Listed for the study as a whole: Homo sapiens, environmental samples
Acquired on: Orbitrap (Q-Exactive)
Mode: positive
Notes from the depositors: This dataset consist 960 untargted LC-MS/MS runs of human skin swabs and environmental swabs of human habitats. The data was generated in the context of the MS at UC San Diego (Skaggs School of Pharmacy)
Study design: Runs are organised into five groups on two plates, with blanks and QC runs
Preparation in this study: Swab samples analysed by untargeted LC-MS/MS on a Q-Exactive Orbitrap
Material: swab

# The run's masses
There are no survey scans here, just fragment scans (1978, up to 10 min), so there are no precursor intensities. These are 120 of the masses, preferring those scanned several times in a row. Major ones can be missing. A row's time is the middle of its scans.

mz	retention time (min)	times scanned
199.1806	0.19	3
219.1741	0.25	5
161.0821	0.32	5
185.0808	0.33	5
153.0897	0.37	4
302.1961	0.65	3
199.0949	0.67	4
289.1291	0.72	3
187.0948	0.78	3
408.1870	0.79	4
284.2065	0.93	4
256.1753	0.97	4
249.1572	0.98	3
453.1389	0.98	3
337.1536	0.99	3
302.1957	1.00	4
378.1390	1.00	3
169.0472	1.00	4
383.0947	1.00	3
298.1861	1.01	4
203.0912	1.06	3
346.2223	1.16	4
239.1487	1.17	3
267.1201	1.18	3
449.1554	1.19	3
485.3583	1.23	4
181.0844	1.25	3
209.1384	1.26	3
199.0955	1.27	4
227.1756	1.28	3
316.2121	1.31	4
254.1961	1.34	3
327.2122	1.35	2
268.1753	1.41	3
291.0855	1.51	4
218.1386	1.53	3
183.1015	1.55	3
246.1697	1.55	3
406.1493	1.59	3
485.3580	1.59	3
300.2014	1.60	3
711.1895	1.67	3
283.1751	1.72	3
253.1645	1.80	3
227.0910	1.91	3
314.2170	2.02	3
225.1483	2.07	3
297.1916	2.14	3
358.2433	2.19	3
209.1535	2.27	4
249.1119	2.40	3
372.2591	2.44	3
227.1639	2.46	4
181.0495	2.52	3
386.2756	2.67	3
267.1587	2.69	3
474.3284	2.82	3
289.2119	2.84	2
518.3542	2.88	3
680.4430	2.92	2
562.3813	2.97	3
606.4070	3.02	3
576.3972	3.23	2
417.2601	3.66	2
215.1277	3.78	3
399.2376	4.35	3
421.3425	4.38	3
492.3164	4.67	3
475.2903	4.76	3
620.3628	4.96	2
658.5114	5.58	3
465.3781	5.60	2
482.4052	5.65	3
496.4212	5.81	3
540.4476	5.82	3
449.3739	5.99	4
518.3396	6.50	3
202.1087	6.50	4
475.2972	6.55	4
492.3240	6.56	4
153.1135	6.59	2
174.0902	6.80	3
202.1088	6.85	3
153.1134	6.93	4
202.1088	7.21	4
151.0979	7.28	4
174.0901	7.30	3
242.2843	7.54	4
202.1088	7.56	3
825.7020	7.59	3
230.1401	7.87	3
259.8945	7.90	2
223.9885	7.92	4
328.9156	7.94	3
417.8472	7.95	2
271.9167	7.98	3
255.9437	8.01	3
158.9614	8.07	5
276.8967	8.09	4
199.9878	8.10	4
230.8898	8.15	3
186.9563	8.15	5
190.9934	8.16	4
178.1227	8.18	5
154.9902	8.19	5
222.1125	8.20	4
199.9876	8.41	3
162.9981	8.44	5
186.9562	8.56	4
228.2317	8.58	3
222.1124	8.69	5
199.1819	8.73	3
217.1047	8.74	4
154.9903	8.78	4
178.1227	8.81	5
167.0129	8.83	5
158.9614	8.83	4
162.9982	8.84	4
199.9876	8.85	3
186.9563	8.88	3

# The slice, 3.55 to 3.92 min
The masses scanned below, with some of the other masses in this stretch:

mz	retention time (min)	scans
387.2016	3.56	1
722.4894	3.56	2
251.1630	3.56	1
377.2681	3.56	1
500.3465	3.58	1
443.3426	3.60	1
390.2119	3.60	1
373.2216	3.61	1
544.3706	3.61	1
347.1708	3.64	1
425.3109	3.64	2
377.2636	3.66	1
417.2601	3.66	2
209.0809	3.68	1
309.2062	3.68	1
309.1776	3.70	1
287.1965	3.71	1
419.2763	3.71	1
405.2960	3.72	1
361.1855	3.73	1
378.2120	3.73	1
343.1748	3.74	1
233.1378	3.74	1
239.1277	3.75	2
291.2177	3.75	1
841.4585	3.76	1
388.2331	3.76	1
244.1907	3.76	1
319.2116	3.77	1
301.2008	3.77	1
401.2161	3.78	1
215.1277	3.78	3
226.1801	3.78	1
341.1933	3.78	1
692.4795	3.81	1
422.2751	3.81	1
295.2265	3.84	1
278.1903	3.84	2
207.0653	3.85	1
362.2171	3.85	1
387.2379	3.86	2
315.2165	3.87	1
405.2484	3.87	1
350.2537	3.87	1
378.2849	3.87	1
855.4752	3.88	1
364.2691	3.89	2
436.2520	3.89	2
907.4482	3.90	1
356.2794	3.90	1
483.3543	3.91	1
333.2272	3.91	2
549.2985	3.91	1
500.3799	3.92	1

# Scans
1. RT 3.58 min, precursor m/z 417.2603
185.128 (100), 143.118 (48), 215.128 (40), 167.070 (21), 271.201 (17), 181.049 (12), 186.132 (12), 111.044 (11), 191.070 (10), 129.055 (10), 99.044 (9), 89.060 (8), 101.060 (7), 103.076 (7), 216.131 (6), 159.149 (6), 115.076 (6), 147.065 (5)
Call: Candidate ion formulas, none certain: C20H37N2O7+ 0.53. Assuming C20H37N2O7+: fragments: 271.201 C14H27N2O3+, 215.128 C11H19O4+, 191.070 C11H11O3+, 185.128 C9H17N2O2+, 181.049 C9H9O4+, 167.070 C9H11O3+, 159.149 C8H19N2O+, 147.065 C6H11O4+, 143.118 C7H15N2O+, 129.055 C6H9O3+, 115.076 C6H11O2+, 111.044 C6H7O2+, 103.076 C5H11O2+, 101.060 C5H9O2+, 99.044 C5H7O2+, 89.060 C4H9O2+.

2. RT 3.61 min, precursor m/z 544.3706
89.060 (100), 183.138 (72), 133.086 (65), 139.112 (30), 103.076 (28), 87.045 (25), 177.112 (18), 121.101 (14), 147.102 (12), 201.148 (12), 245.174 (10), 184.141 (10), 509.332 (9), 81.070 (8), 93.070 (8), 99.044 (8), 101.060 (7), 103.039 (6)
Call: Ion C25H54NO11+, likely [M+NH4]+ of C25H50O11; structure open. Estimated probability 0.96.
Peak assignments: m/z 81.070 C6H9+; m/z 87.045 C4H7O2+; m/z 89.060 C4H9O2+; m/z 93.070 C7H9+; m/z 99.044 C5H7O2+; m/z 101.060 C5H9O2+; m/z 103.039 C4H7O3+; m/z 103.076 C5H11O2+; m/z 121.101 C9H13+; m/z 139.112 C9H15O+; m/z 147.102 C7H15O3+; m/z 183.138 C11H19O2+; m/z 201.148 C11H21O3+; m/z 245.174 C13H25O4+; m/z 509.332 C25H49O10+ loss of H2O + NH3

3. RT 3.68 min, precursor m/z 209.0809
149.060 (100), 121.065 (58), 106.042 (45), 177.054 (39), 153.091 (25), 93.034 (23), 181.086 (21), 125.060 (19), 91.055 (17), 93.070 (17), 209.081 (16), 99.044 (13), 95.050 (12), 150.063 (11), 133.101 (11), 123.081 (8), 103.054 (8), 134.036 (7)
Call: The ion is C11H13O4+. Estimated probability 1.00.
Peak assignments: m/z 91.055 C7H7+; m/z 93.034 C6H5O+; m/z 93.070 C7H9+; m/z 95.050 C6H7O+; m/z 99.044 C5H7O2+; m/z 103.054 C8H7+; m/z 106.042 C7H6O+•; m/z 121.065 C8H9O+ loss of C3H4O3; m/z 123.081 C8H11O+ loss of C3H2O3; m/z 125.060 C7H9O2+ loss of C4H4O2; m/z 149.060 C9H9O2+ loss of C2H4O2; m/z 153.091 C9H13O2+ loss of C2O2; m/z 177.054 C10H9O3+ loss of CH4O; m/z 181.086 C10H13O3+ loss of CO; m/z 209.081 C11H13O4+ (precursor)

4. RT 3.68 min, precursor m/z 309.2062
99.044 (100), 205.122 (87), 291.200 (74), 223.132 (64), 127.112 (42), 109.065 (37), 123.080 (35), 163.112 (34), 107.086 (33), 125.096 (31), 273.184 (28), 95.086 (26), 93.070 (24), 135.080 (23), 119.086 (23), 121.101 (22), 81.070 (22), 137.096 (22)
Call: The ion is C18H29O4+. Estimated probability 0.99.
Peak assignments: m/z 81.070 C6H9+; m/z 93.070 C7H9+; m/z 95.086 C7H11+; m/z 99.044 C5H7O2+; m/z 107.086 C8H11+; m/z 109.065 C7H9O+; m/z 119.086 C9H11+; m/z 121.101 C9H13+; m/z 123.080 C8H11O+; m/z 125.096 C8H13O+; m/z 127.112 C8H15O+; m/z 135.080 C9H11O+; m/z 137.096 C9H13O+; m/z 163.112 C11H15O+; m/z 205.122 C13H17O2+; m/z 223.132 C13H19O3+ loss of C5H10O; m/z 273.184 C18H25O2+ loss of 2 H2O

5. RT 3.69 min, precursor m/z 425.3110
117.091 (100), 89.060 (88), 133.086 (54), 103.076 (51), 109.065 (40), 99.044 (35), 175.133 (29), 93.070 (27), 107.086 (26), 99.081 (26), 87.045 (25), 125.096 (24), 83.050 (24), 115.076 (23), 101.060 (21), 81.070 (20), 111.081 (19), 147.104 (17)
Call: Ion C21H45O8+, likely [M+H]+ of C21H44O8; structure open. A better scan would help confirm this. Estimated probability 0.84.
Peak assignments: m/z 81.070 C6H9+; m/z 83.050 C5H7O+; m/z 87.045 C4H7O2+; m/z 89.060 C4H9O2+; m/z 93.070 C7H9+; m/z 99.044 C5H7O2+; m/z 99.081 C6H11O+; m/z 101.060 C5H9O2+; m/z 103.076 C5H11O2+; m/z 107.086 C8H11+; m/z 109.065 C7H9O+; m/z 111.081 C7H11O+; m/z 115.076 C6H11O2+; m/z 117.091 C6H13O2+; m/z 125.096 C8H13O+; m/z 175.133 C9H19O3+

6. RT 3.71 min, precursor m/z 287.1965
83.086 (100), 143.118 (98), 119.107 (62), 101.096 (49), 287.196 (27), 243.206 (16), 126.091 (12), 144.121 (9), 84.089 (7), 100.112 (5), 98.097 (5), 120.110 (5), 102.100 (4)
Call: Best ion formula, uncertain: C14H27N2O4+. Estimated probability 0.82.
Peak assignments: m/z 83.086 C6H11+; m/z 98.097 C6H12N+; m/z 100.112 C6H14N+; m/z 101.096 C6H13O+; m/z 119.107 C6H15O2+; m/z 126.091 C7H12NO+; m/z 143.118 C7H15N2O+; m/z 243.206 C13H27N2O2+ loss of CO2; m/z 287.196 C14H27N2O4+ (precursor)

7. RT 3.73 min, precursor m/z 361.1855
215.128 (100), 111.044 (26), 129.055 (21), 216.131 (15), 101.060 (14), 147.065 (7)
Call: The ion is C17H29O8+. Estimated probability 0.98. Likely class: Carboxylic acids and derivatives.
Peak assignments: m/z 101.060 C5H9O2+; m/z 111.044 C6H7O2+; m/z 129.055 C6H9O3+; m/z 147.065 C6H11O4+; m/z 215.128 C11H19O4+

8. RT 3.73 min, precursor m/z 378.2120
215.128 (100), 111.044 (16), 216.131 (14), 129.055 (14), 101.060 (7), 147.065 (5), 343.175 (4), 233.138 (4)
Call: Ion C17H32NO8+, likely [M+NH4]+ of C17H28O8; structure open. Estimated probability 0.99.
Peak assignments: m/z 101.060 C5H9O2+; m/z 111.044 C6H7O2+; m/z 129.055 C6H9O3+; m/z 147.065 C6H11O4+; m/z 215.128 C11H19O4+
Ranked candidates for C17H28O8 [M+NH4]+: CC(C)(COC(=O)CCCCC(=O)O)COC(=O)CCCCC(=O)O (0.48); 6-[5-(5-carboxypentanoyloxy)pentoxy]-6-oxohexanoic acid, O=C(O)CCCCC(=O)OCCCCCOC(=O)CCCCC(=O)O (0.11); 6-[3-(5-carboxypentanoyloxy)pentoxy]-6-oxohexanoic acid, CCC(CCOC(=O)CCCCC(=O)O)OC(=O)CCCCC(=O)O (0.06); 6-[4-(5-carboxypentanoyloxy)pentoxy]-6-oxohexanoic acid, CC(CCCOC(=O)CCCCC(=O)O)OC(=O)CCCCC(=O)O (0.05); 6-[2-(5-carboxypentanoyloxy)pentoxy]-6-oxohexanoic acid, CCCC(COC(=O)CCCCC(=O)O)OC(=O)CCCCC(=O)O (0.04); not listed (0.26)

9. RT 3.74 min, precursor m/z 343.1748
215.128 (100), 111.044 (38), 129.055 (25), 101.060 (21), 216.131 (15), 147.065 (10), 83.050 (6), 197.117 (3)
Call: Elutes with scan 8, and together they fit one molecule, C17H28O8, as [M+NH4]+ there and [M+H-H2O]+ here. That would make the ion C17H27O7+.
Peak assignments: m/z 83.050 C5H7O+; m/z 101.060 C5H9O2+; m/z 111.044 C6H7O2+; m/z 129.055 C6H9O3+; m/z 147.065 C6H11O4+; m/z 215.128 C11H19O4+

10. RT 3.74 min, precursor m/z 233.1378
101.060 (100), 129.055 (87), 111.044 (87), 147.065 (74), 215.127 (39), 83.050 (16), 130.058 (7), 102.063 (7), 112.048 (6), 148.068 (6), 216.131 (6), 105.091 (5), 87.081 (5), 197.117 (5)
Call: Ion C11H21O5+, likely [M+H]+ of C11H20O5; structure open. Estimated probability 0.99. Likely class: Hydroxy acids and derivatives.
Peak assignments: m/z 83.050 C5H7O+; m/z 87.081 C5H11O+; m/z 101.060 C5H9O2+; m/z 105.091 C5H13O2+; m/z 111.044 C6H7O2+; m/z 129.055 C6H9O3+; m/z 147.065 C6H11O4+ loss of C5H10O; m/z 197.117 C11H17O3+ loss of 2 H2O; m/z 215.127 C11H19O4+ loss of H2O
Ranked candidates for C11H20O5 [M+H]+: neopentyl glycol adipate, CC(C)(CO)COC(=O)CCCCC(=O)O (0.31); 6-(3-hydroxypentoxy)-6-oxohexanoic acid, CCC(O)CCOC(=O)CCCCC(=O)O (0.04); not listed (0.65)

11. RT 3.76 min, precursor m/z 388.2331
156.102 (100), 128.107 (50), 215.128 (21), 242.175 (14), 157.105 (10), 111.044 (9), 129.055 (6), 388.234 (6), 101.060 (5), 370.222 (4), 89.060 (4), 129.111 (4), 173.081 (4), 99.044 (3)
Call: Best ion formula, uncertain: C19H34NO7+. Estimated probability 0.88.
Peak assignments: m/z 89.060 C4H9O2+; m/z 101.060 C5H9O2+; m/z 111.044 C6H7O2+; m/z 128.107 C7H14NO+; m/z 129.055 C6H9O3+; m/z 156.102 C8H14NO2+; m/z 215.128 C11H19O4+; m/z 242.175 C13H24NO3+; m/z 370.222 C19H32NO6+ loss of H2O; m/z 388.234 C19H34NO7+ (precursor)

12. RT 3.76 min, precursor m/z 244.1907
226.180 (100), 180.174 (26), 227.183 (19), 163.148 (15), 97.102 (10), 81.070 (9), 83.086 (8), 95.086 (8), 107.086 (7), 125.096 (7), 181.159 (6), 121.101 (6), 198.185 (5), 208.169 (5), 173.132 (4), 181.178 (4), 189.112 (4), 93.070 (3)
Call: Ion C13H26NO3+, likely [M+H]+ of C13H25NO3; structure open. Estimated probability 0.97.
Peak assignments: m/z 81.070 C6H9+; m/z 83.086 C6H11+; m/z 95.086 C7H11+; m/z 97.102 C7H13+; m/z 107.086 C8H11+; m/z 121.101 C9H13+; m/z 125.096 C8H13O+; m/z 163.148 C12H19+; m/z 173.132 C13H17+; m/z 180.174 C12H22N+ loss of CH2O2 + H2O; m/z 181.159 C12H21O+ loss of CH5NO2; m/z 198.185 C12H24NO+ loss of CH2O2; m/z 208.169 C13H22NO+ loss of 2 H2O; m/z 226.180 C13H24NO2+ loss of H2O
Ranked candidates for C13H25NO3 [M+H]+: 13-amino-13-oxotridecanoic acid, NC(=O)CCCCCCCCCCCC(=O)O (in silico) (0.21); not listed (0.79)

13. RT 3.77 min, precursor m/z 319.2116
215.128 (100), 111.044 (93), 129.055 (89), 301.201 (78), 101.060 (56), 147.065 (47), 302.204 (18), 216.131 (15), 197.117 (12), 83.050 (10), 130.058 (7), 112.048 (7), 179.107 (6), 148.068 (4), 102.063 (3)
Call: Ion C16H31O6+, likely [M+H]+ of C16H30O6; structure open. Estimated probability 1.00.
Peak assignments: m/z 83.050 C5H7O+; m/z 101.060 C5H9O2+; m/z 111.044 C6H7O2+; m/z 129.055 C6H9O3+; m/z 147.065 C6H11O4+; m/z 215.128 C11H19O4+; m/z 301.201 C16H29O5+ loss of H2O
Ranked candidates for C16H30O6 [M+H]+: bis(3-hydroxy-2,2-dimethylpropyl) hexanedioate, CC(C)(CO)COC(=O)CCCCC(=O)OCC(C)(C)CO (0.21); bis(5-hydroxypentyl) hexanedioate, O=C(CCCCC(=O)OCCCCCO)OCCCCCO (0.05); not listed (0.74)

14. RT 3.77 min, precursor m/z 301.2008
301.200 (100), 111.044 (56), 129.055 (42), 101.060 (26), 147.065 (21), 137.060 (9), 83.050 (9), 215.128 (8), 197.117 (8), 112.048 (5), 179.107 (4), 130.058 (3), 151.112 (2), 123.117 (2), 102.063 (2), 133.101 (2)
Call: Appears at about the same time as scan 13, and together they fit one molecule, C16H30O6, as [M+H]+ there and [M+H-H2O]+ here. That would make the ion C16H29O5+.
Peak assignments: m/z 83.050 C5H7O+; m/z 101.060 C5H9O2+; m/z 111.044 C6H7O2+; m/z 129.055 C6H9O3+; m/z 137.060 C8H9O2+; m/z 147.065 C6H11O4+; m/z 151.112 C10H15O+; m/z 197.117 C11H17O3+; m/z 215.128 C11H19O4+ loss of C5H10O; m/z 301.200 C16H29O5+ (precursor)

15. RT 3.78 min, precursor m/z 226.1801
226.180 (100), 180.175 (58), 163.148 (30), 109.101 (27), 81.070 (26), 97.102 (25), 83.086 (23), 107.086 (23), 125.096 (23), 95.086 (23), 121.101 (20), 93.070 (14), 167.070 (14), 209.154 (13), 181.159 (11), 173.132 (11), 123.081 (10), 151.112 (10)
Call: Appears at about the same time as scan 12, and the two masses fit one molecule, C13H25NO3, as [M+H]+ there and [M+H-H2O]+ here. So this ion is probably C13H24NO2+.
Peak assignments: m/z 81.070 C6H9+; m/z 83.086 C6H11+; m/z 93.070 C7H9+; m/z 95.086 C7H11+; m/z 97.102 C7H13+; m/z 107.086 C8H11+; m/z 109.101 C8H13+; m/z 121.101 C9H13+; m/z 125.096 C8H13O+; m/z 163.148 C12H19+ loss of CH5NO2; m/z 173.132 C13H17+ loss of 2 H2O + NH3; m/z 180.175 C12H22N+ loss of CH2O2; m/z 181.159 C12H21O+ loss of CH3NO; m/z 209.154 C13H21O2+ loss of NH3; m/z 226.180 C13H24NO2+ (precursor)

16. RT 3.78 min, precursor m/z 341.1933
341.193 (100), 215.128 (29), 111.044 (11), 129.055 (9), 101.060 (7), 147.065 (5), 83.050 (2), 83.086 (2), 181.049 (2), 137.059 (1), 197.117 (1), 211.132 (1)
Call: Elutes with scan 13, and together they fit one molecule, C16H30O6, as [M+H]+ there and [M+Na]+ here. So this ion is probably C16H30NaO6+.
Peak assignments: m/z 83.050 C5H7O+; m/z 83.086 C6H11+; m/z 101.060 C5H9O2+; m/z 111.044 C6H7O2+; m/z 129.055 C6H9O3+; m/z 147.065 C6H11O4+; m/z 215.128 C11H19O4+; m/z 341.193 C16H30NaO6+ (precursor)

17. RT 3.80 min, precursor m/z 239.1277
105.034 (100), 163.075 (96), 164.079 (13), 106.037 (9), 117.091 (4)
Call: Ion C13H19O4+, likely [M+H]+ of C13H18O4; structure open. Estimated probability 0.97.
Peak assignments: m/z 105.034 C7H5O+; m/z 117.091 C6H13O2+; m/z 163.075 C10H11O2+ loss of C3H8O2

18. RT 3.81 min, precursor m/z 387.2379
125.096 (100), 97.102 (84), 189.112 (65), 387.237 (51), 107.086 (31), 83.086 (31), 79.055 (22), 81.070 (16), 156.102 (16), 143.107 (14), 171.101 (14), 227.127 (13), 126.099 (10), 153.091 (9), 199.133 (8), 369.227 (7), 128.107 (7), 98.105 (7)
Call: The ion is C20H35O7+. Estimated probability 0.97.
Peak assignments: m/z 79.055 C6H7+; m/z 81.070 C6H9+; m/z 83.086 C6H11+; m/z 97.102 C7H13+; m/z 107.086 C8H11+; m/z 125.096 C8H13O+; m/z 143.107 C8H15O2+; m/z 153.091 C9H13O2+; m/z 171.101 C9H15O3+; m/z 189.112 C9H17O4+; m/z 199.133 C11H19O3+; m/z 227.127 C12H19O4+; m/z 369.227 C20H33O6+ loss of H2O; m/z 387.237 C20H35O7+ (precursor)

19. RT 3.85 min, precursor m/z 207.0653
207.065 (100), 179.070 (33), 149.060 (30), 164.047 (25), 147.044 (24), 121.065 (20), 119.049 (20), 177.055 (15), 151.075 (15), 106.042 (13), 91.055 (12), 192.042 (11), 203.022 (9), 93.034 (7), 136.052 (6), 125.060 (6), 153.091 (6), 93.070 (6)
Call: The ion is C11H11O4+. Estimated probability 1.00.
Peak assignments: m/z 91.055 C7H7+; m/z 93.034 C6H5O+; m/z 93.070 C7H9+; m/z 106.042 C7H6O+•; m/z 119.049 C8H7O+ loss of C3H4O3; m/z 121.065 C8H9O+ loss of C3H2O3; m/z 125.060 C7H9O2+ loss of C4H2O2; m/z 136.052 C8H8O2+•; m/z 147.044 C9H7O2+ loss of C2H4O2; m/z 149.060 C9H9O2+ loss of C2H2O2; m/z 151.075 C9H11O2+ loss of C2O2; m/z 164.047 C9H8O3+•; m/z 177.055 C10H9O3+ loss of CH2O; m/z 179.070 C10H11O3+ loss of CO; m/z 192.042 C10H8O4+•; m/z 207.065 C11H11O4+ (precursor)

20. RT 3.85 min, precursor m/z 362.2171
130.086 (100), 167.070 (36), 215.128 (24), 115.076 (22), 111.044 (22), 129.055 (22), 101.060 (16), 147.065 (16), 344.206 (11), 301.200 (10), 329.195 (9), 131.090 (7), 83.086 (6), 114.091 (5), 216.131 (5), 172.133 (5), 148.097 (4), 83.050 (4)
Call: Ion C17H32NO7+, likely [M+H]+ of C17H31NO7; structure open. Estimated probability 0.81.
Peak assignments: m/z 83.086 C6H11+; m/z 101.060 C5H9O2+; m/z 111.044 C6H7O2+; m/z 114.091 C6H12NO+; m/z 115.076 C6H11O2+; m/z 129.055 C6H9O3+; m/z 130.086 C6H12NO2+; m/z 147.065 C6H11O4+; m/z 148.097 C6H14NO3+; m/z 167.070 C9H11O3+; m/z 172.133 C9H18NO2+; m/z 215.128 C11H19O4+; m/z 344.206 C17H30NO6+ loss of H2O

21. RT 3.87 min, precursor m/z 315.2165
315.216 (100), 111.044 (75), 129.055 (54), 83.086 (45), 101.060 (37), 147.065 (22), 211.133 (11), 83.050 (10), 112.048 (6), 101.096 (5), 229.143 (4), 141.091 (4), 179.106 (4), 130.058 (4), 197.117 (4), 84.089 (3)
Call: The ion is C17H31O5+. Estimated probability 0.95.
Peak assignments: m/z 83.050 C5H7O+; m/z 83.086 C6H11+; m/z 101.060 C5H9O2+; m/z 101.096 C6H13O+; m/z 111.044 C6H7O2+; m/z 129.055 C6H9O3+; m/z 141.091 C8H13O2+; m/z 147.065 C6H11O4+; m/z 197.117 C11H17O3+; m/z 211.133 C12H19O3+; m/z 229.143 C12H21O4+ loss of C5H10O; m/z 315.216 C17H31O5+ (precursor)

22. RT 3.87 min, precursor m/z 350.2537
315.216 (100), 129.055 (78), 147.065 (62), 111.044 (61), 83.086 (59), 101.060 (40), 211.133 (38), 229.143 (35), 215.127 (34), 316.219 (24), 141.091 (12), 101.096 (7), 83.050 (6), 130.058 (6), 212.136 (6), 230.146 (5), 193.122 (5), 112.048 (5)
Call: Ion C17H36NO6+, likely [M+NH4]+ of C17H32O6; structure open. Estimated probability 0.99.
Peak assignments: m/z 83.050 C5H7O+; m/z 83.086 C6H11+; m/z 101.060 C5H9O2+; m/z 101.096 C6H13O+; m/z 111.044 C6H7O2+; m/z 129.055 C6H9O3+; m/z 141.091 C8H13O2+; m/z 147.065 C6H11O4+; m/z 315.216 C17H31O5+ loss of H2O + NH3

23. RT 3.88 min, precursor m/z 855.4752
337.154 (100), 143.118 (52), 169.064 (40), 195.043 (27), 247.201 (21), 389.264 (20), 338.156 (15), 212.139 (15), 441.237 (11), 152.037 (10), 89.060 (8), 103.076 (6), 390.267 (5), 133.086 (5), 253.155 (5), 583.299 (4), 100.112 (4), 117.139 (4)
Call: Low-mass fragments fit 143.118 C7H15N2O+, 103.076 C5H11O2+, 89.060 C4H9O2+.

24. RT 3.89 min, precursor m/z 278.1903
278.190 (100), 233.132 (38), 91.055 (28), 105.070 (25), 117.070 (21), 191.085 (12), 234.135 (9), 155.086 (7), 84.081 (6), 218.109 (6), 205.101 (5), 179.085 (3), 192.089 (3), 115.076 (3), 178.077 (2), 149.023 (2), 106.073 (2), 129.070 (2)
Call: The ion is C20H24N+. Estimated probability 1.00.
Peak assignments: m/z 84.081 C5H10N+; m/z 91.055 C7H7+; m/z 105.070 C8H9+; m/z 117.070 C9H9+; m/z 129.070 C10H9+; m/z 155.086 C12H11+; m/z 179.085 C14H11+ loss of C6H13N; m/z 191.085 C15H11+ loss of C5H13N; m/z 205.101 C16H13+ loss of C4H11N; m/z 218.109 C17H14+•; m/z 233.132 C18H17+ loss of C2H7N; m/z 278.190 C20H24N+ (precursor)

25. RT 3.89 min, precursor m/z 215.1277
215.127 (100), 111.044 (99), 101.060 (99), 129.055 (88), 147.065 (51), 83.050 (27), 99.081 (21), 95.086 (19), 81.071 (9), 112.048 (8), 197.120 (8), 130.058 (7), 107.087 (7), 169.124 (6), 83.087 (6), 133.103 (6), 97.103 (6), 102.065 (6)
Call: Elutes with scan 10, and together they fit one molecule, C11H20O5, as [M+H]+ there and [M+H-H2O]+ here. So this ion is probably C11H19O4+.
Peak assignments: m/z 83.050 C5H7O+; m/z 95.086 C7H11+; m/z 99.081 C6H11O+; m/z 101.060 C5H9O2+; m/z 111.044 C6H7O2+; m/z 129.055 C6H9O3+ loss of C5H10O; m/z 147.065 C6H11O4+ loss of C5H8; m/z 215.127 C11H19O4+ (precursor)

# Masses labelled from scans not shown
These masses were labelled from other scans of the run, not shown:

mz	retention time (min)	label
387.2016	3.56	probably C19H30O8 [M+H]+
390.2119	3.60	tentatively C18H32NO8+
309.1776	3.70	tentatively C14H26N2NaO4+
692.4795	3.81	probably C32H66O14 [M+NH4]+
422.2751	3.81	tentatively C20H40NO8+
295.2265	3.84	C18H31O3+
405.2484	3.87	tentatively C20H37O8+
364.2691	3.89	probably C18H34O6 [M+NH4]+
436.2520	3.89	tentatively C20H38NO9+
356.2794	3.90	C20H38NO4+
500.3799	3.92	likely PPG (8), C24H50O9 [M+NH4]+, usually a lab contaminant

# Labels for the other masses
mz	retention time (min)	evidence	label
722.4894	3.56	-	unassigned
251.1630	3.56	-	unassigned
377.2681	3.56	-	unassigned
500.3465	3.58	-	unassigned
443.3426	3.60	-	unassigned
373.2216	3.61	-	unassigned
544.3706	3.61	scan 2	probably C25H50O11 [M+NH4]+
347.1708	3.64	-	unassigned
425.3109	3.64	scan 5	probably C21H44O8 [M+H]+
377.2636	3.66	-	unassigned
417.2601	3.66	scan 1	unassigned
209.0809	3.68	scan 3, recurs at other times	C11H13O4+ (perhaps background, or a peak's tail)
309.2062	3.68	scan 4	C18H29O4+
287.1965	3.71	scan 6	tentatively C14H27N2O4+
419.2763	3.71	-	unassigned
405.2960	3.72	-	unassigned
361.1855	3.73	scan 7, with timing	probably [M+H]+ of the molecule that gives 378.2120 (C17H28O8)
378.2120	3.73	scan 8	probably C17H28O8 [M+NH4]+
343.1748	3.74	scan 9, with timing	probably [M+H-H2O]+ of the molecule that gives 378.2120 (C17H28O8)
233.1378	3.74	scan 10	probably C11H20O5 [M+H]+
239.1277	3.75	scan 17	probably C13H18O4 [M+H]+
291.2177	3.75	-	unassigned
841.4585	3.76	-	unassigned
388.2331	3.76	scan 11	tentatively C19H34NO7+
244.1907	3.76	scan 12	probably C13H25NO3 [M+H]+
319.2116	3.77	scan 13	probably C16H30O6 [M+H]+
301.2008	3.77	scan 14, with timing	probably [M+H-H2O]+ of the molecule that gives 319.2116 (C16H30O6)
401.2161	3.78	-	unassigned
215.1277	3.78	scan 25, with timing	probably [M+H-H2O]+ of the molecule that gives 233.1378 (C11H20O5)
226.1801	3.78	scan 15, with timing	probably [M+H-H2O]+ of the molecule that gives 244.1907 (C13H25NO3)
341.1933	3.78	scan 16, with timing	probably [M+Na]+ of the molecule that gives 319.2116 (C16H30O6)
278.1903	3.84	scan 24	C20H24N+
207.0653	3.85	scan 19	C11H11O4+
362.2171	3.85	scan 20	probably C17H31NO7 [M+H]+
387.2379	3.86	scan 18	C20H35O7+
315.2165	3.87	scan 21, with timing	probably [M+H-H2O]+ of the molecule that gives 350.2537 (C17H32O6)
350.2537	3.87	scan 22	probably C17H32O6 [M+NH4]+
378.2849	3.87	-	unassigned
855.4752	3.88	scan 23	unassigned
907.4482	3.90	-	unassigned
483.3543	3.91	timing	probably [M+H]+ of the molecule that gives 500.3799 (likely PPG (8)), usually a lab contaminant
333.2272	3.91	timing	probably [M+H]+ of the molecule that gives 350.2537 (C17H32O6)
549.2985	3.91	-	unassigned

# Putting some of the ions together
- At 3.73 min, 3 masses probably come from one molecule, C17H28O8: 378.2120 [M+NH4]+, 361.1855 [M+H]+ and 343.1748 [M+H-H2O]+.
- At 3.74 min, 2 masses probably come from one molecule, C11H20O5: 233.1378 [M+H]+ and 215.1277 [M+H-H2O]+.
- At 3.76 min, 2 masses probably come from one molecule, C13H25NO3: 244.1907 [M+H]+ and 226.1801 [M+H-H2O]+.
- At 3.77 min, 3 masses probably come from one molecule, C16H30O6: 319.2116 [M+H]+, 341.1933 [M+Na]+ and 301.2008 [M+H-H2O]+.
- At 3.87 min, 3 masses probably come from one molecule, C17H32O6: 350.2537 [M+NH4]+, 333.2272 [M+H]+ and 315.2165 [M+H-H2O]+.
- At 3.92 min, 2 masses probably come from one molecule, likely PPG (8) (C24H50O9), usually a lab contaminant: 500.3799 [M+NH4]+ and 483.3543 [M+H]+.